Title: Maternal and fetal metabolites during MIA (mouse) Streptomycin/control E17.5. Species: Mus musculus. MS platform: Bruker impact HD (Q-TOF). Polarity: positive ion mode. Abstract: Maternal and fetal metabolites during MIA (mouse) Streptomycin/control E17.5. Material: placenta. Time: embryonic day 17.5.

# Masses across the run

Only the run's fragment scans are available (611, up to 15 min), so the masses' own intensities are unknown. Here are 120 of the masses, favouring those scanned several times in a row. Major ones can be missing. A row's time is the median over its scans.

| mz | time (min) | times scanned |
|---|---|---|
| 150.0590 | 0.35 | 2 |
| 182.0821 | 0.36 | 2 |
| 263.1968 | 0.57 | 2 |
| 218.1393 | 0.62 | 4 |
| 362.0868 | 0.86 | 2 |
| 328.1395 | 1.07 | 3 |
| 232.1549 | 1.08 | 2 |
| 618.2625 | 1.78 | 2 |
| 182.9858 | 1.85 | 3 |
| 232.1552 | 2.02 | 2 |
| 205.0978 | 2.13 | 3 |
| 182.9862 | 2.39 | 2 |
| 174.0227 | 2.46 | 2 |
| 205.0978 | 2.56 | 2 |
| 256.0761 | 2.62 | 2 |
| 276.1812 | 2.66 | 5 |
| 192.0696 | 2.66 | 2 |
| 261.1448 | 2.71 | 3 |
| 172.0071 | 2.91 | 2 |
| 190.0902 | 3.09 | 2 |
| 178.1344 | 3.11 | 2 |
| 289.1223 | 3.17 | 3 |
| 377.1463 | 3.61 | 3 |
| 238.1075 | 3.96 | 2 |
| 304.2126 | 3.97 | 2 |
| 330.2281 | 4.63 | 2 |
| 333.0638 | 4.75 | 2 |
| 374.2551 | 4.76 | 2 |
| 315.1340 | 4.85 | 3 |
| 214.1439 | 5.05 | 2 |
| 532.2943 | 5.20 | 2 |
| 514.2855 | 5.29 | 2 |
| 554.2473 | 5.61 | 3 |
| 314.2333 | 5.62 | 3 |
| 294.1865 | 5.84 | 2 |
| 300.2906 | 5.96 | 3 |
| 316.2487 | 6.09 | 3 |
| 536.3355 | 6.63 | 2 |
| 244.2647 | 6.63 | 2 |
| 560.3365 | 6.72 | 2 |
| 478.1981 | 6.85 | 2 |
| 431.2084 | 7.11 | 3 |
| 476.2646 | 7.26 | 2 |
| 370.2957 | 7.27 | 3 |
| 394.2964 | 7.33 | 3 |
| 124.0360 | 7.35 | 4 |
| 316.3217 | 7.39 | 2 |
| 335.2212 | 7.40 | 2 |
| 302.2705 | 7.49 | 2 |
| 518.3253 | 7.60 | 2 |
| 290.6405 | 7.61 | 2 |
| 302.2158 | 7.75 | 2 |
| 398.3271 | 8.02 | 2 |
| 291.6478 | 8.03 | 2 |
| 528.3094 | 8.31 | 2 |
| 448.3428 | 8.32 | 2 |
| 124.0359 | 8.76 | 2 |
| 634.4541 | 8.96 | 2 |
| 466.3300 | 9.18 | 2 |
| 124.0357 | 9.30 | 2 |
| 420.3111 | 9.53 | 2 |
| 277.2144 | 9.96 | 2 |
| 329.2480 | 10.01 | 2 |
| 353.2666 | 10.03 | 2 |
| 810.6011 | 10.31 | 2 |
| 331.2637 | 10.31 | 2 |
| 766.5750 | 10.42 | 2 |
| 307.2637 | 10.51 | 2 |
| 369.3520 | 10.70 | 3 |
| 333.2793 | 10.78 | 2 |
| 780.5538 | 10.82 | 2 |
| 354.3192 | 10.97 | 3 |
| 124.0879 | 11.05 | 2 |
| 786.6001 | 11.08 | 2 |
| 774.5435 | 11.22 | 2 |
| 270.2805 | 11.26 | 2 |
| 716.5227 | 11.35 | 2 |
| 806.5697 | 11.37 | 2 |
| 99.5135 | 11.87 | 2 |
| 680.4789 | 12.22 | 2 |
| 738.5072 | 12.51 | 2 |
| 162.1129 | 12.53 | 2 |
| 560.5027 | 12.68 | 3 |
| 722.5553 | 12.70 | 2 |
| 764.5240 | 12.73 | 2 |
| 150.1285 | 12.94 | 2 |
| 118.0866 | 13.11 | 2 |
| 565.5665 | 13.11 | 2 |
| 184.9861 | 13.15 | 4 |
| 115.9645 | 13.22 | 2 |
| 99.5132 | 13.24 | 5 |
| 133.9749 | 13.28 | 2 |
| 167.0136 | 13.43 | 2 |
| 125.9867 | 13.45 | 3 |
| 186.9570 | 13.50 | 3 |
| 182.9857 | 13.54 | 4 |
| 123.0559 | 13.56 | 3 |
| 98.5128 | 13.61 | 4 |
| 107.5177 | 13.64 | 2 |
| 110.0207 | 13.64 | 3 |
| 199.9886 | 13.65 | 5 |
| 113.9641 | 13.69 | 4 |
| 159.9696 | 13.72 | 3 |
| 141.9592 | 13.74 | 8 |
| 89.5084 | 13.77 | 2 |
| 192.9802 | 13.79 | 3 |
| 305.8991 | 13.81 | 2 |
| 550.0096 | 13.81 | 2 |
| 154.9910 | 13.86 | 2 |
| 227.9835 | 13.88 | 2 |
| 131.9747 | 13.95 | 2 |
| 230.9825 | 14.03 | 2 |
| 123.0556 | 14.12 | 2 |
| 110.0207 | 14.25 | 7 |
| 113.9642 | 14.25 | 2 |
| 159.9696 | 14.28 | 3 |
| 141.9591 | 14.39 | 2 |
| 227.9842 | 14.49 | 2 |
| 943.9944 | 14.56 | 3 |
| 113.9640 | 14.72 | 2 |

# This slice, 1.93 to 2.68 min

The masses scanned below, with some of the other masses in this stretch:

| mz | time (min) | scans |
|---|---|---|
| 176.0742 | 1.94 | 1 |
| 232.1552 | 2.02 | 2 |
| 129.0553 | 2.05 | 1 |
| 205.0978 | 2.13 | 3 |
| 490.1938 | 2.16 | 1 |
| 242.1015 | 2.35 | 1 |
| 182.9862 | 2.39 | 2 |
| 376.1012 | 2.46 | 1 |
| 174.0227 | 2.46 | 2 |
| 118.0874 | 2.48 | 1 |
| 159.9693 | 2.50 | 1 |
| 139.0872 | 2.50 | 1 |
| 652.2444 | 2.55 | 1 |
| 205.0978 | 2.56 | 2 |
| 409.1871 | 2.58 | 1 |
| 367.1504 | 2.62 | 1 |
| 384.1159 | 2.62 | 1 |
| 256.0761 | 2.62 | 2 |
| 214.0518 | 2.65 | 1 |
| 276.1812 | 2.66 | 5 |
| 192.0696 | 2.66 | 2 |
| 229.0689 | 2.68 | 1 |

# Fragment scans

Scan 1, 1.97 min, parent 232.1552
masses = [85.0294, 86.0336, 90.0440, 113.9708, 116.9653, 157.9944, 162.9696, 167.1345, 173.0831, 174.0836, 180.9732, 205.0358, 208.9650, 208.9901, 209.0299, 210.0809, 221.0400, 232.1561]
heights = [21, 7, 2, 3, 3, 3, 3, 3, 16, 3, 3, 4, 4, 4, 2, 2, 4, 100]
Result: Mass differences fit C3H9N to 173.0831. Composition C11H22NO4+; not identified further.

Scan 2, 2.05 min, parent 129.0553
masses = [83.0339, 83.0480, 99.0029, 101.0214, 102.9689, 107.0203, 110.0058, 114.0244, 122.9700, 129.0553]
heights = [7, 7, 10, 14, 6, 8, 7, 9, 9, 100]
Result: Tentative composition C6H9O3+.

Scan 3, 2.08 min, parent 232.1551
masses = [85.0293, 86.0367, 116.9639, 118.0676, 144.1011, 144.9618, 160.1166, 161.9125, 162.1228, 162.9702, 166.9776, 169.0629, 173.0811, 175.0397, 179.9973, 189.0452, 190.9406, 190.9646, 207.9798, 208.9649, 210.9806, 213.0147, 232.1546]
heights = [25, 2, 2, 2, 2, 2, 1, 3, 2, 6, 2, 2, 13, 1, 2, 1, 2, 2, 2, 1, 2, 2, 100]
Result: Composition C11H22NO4+; not identified further. (p = 0.99)

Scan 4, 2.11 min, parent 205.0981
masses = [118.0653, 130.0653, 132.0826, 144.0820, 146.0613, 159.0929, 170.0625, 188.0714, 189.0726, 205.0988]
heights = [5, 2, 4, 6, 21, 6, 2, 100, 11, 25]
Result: [M+H]+, C11H12N2O2, NC(Cc1c[nH]c2ccccc12)C(=O)O, Tryptophan [level 2] Could also be O=C(O)CNCc1c[nH]c2ccccc12.

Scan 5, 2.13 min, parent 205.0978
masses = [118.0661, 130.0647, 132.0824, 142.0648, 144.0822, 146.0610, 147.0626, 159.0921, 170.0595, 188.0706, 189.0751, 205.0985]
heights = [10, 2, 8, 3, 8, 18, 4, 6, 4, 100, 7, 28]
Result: Level 2: Tryptophan | C11H12N2O2 | [M+H]+ | NC(Cc1c[nH]c2ccccc12)C(=O)O Could also be O=C(O)CNCc1c[nH]c2ccccc12.

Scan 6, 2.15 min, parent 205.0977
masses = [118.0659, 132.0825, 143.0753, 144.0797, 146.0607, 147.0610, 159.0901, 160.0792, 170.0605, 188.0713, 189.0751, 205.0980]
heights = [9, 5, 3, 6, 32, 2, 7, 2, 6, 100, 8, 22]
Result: Tryptophan, C11H12N2O2, [M+H]+, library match (level 2). SMILES NC(Cc1c[nH]c2ccccc12)C(=O)O Ambiguous: O=C(O)CNCc1c[nH]c2ccccc12 fits too.

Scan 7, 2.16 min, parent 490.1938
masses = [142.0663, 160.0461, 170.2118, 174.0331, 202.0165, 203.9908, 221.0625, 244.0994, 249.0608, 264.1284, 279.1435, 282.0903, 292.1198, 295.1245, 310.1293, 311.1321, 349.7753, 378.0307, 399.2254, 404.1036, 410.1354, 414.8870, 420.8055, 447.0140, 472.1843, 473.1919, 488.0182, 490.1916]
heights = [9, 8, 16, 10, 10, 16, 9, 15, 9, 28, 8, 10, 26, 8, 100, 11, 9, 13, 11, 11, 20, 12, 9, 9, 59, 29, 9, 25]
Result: Mass differences fit H2O to 472.1843, C6H12O6 to 310.1293. Tentative composition C21H32NO12+. (p = 0.55)

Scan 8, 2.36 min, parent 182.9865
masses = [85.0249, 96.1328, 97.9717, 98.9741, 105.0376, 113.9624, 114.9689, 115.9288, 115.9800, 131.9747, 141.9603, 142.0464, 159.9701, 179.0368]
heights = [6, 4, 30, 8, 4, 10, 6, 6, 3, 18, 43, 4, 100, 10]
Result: Reads as inorganic or metal-containing ion. (p = 0.80)

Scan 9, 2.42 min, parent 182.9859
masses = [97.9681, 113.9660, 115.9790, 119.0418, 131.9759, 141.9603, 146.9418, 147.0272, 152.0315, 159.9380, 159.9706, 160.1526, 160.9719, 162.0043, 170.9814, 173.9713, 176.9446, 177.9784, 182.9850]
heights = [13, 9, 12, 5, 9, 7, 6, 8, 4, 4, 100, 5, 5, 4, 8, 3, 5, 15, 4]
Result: Reads as inorganic or metal-containing ion. (p = 0.80)

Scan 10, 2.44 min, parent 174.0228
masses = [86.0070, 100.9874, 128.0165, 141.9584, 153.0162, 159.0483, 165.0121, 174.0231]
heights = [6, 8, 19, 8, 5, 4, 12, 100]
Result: Mass differences fit CH2O2 to 128.0165. C6H8NO3S+; most likely C6H7NO3S as [M+H]+. No structure assigned.

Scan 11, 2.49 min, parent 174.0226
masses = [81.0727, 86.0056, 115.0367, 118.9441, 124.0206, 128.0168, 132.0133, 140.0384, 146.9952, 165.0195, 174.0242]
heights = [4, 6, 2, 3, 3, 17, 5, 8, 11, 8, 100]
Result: Mass differences fit C2H2O to 132.0133, CH2O2 to 128.0168. C6H8NO3S+; most likely C6H7NO3S as [M+H]+. No structure assigned.

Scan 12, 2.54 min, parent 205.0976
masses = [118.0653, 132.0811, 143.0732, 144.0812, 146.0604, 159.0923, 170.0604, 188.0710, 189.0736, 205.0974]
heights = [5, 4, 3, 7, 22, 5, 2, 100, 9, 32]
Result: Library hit: Tryptophan; C11H12N2O2; [M+H]+; NC(Cc1c[nH]c2ccccc12)C(=O)O. The spectrum does not separate it from O=C(O)CNCc1c[nH]c2ccccc12.

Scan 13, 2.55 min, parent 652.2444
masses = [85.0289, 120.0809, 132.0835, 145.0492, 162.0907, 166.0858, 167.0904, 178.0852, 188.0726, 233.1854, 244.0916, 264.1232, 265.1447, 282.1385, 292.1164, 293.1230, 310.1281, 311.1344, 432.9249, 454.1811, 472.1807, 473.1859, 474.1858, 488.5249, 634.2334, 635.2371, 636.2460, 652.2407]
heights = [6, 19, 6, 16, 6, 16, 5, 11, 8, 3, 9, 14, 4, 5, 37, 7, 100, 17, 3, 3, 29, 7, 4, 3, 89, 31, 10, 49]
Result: C27H42NO17+; most likely C27H41NO17 as [M+H]+. No structure assigned. (p = 0.94)

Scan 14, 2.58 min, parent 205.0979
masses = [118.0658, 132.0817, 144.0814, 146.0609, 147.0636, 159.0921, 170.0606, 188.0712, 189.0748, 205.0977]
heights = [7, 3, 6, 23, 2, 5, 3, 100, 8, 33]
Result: C11H12N2O2, seen as [M+H]+. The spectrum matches Tryptophan, NC(Cc1c[nH]c2ccccc12)C(=O)O (MSI level 2). The spectrum does not separate it from O=C(O)CNCc1c[nH]c2ccccc12.

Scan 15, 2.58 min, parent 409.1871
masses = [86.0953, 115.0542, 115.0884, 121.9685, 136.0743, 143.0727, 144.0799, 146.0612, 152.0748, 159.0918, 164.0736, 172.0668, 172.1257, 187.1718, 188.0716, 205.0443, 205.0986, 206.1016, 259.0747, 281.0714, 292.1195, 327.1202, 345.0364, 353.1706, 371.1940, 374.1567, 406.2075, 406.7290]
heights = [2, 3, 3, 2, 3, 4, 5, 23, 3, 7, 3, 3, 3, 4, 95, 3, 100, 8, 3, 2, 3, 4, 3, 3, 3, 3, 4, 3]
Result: Elutes with scan 12, and the two masses fit one molecule, C11H12N2O2, as [M+H]+ there and [2M+H]+ here. The ion is then C22H25N4O4+.

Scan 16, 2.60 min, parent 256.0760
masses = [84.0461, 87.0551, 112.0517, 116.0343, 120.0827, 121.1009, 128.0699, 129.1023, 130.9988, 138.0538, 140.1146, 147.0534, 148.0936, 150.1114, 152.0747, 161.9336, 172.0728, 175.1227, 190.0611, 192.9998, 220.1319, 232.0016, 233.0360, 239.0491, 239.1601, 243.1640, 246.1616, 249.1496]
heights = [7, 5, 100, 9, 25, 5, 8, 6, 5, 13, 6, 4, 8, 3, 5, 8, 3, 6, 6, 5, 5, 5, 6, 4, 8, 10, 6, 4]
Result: By mass alone: 121.1009 C9H13+, 116.0343 C4H6NO3+, 87.0551 C3H7N2O+. Formula candidates: C10H14N3O3S+, score 0.52. The first would be C10H13N3O3S as [M+H]+.

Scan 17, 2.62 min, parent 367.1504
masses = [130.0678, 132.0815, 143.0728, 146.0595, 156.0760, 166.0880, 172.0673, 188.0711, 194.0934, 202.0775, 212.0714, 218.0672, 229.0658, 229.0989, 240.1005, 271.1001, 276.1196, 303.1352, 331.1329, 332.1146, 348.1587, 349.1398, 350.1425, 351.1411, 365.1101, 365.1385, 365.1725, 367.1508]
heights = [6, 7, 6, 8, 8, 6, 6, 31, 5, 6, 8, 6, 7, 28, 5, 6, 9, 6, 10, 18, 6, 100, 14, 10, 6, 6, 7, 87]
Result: Mass differences fit H2O to 349.1398, H2O + NH3 to 332.1146. [M+H]+ of C17H22N2O7; a weak lead is 1-beta-D-Glucopyranosyl-L-tryptophan, NC(Cc1cn(C2OC(CO)C(O)C(O)C2O)c2ccccc12)C(=O)O or something close to it. This scan alone may not settle the call. (p = 0.70).
Chance of each structure for C17H22N2O7 [M+H]+:
  10% 1-beta-D-Glucopyranosyl-L-tryptophan, NC(Cc1cn(C2OC(CO)C(O)C(O)C2O)c2ccccc12)C(=O)O
  9% Tryptophan 2-C-mannoside, NC(Cc1c(C2OC(CO)C(O)C(O)C2O)[nH]c2ccccc12)C(=O)O
  81% other

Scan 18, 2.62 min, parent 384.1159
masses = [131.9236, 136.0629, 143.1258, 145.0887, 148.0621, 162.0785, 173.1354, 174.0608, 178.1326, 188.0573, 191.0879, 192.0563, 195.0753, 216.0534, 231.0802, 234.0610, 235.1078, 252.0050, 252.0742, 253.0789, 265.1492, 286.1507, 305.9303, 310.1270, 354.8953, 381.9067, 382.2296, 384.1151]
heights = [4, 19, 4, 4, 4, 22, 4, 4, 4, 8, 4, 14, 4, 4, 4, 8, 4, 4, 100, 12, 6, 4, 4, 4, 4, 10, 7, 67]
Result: Formula C14H17N5O8, ion [M+H]+. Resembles S-N6-succinyladenosine (O1C(CO)C(O)C(O)C1n1cnc2c(NC(CC(=O)O)C(=O)O)ncnc21) but not peak for peak; possibly an isomer.

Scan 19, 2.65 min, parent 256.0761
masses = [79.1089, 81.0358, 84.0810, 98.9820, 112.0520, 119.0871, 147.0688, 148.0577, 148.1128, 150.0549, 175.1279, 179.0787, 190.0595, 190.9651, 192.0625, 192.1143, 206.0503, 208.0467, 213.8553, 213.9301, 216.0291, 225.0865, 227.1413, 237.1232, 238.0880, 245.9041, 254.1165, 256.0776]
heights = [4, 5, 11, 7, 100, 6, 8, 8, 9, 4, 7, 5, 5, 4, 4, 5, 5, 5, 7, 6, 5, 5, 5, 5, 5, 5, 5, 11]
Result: By mass alone: 148.1128 C10H14N+, 84.0810 C5H10N+.

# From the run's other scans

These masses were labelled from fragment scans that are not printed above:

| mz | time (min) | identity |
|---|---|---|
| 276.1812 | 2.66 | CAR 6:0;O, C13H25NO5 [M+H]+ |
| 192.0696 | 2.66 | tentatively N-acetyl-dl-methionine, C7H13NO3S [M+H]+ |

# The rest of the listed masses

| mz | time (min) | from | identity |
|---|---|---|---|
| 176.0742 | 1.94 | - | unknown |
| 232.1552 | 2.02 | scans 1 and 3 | probably C11H22NO4+ |
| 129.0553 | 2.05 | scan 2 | tentatively C6H9O3+ |
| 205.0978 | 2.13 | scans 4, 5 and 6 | putatively Tryptophan or an isomer, C11H12N2O2 [M+H]+ |
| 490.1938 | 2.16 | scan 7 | tentatively C21H32NO12+ |
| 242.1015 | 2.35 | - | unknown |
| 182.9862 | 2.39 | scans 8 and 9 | probably an inorganic or metal-containing ion |
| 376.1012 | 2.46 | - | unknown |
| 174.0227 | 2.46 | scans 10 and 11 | probably C6H7NO3S [M+H]+ |
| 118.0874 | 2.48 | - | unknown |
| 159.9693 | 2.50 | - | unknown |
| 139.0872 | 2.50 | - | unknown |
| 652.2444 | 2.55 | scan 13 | probably C27H41NO17 [M+H]+ |
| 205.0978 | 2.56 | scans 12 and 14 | putatively Tryptophan or an isomer, C11H12N2O2 [M+H]+ |
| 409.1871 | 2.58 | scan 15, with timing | probably [2M+H]+ of the molecule that gives 205.0978 (putatively Tryptophan or an isomer) |
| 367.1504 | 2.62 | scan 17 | tentatively 1-beta-D-Glucopyranosyl-L-tryptophan or an isomer, C17H22N2O7 [M+H]+ |
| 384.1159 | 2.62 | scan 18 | tentatively S-N6-succinyladenosine or an isomer, C14H17N5O8 [M+H]+ |
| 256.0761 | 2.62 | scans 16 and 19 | unknown |
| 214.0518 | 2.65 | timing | probably [M+Na]+ of the molecule that gives 192.0696 (tentatively N-acetyl-dl-methionine) |
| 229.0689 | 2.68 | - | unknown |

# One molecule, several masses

- At 2.56 min, 2 masses probably come from one molecule, putatively Tryptophan or an isomer (C11H12N2O2): 205.0978 [M+H]+ and 409.1871 [2M+H]+.
- At 2.66 min, 2 masses probably come from one molecule, tentatively N-acetyl-dl-methionine (C7H13NO3S): 192.0696 [M+H]+ and 214.0518 [M+Na]+.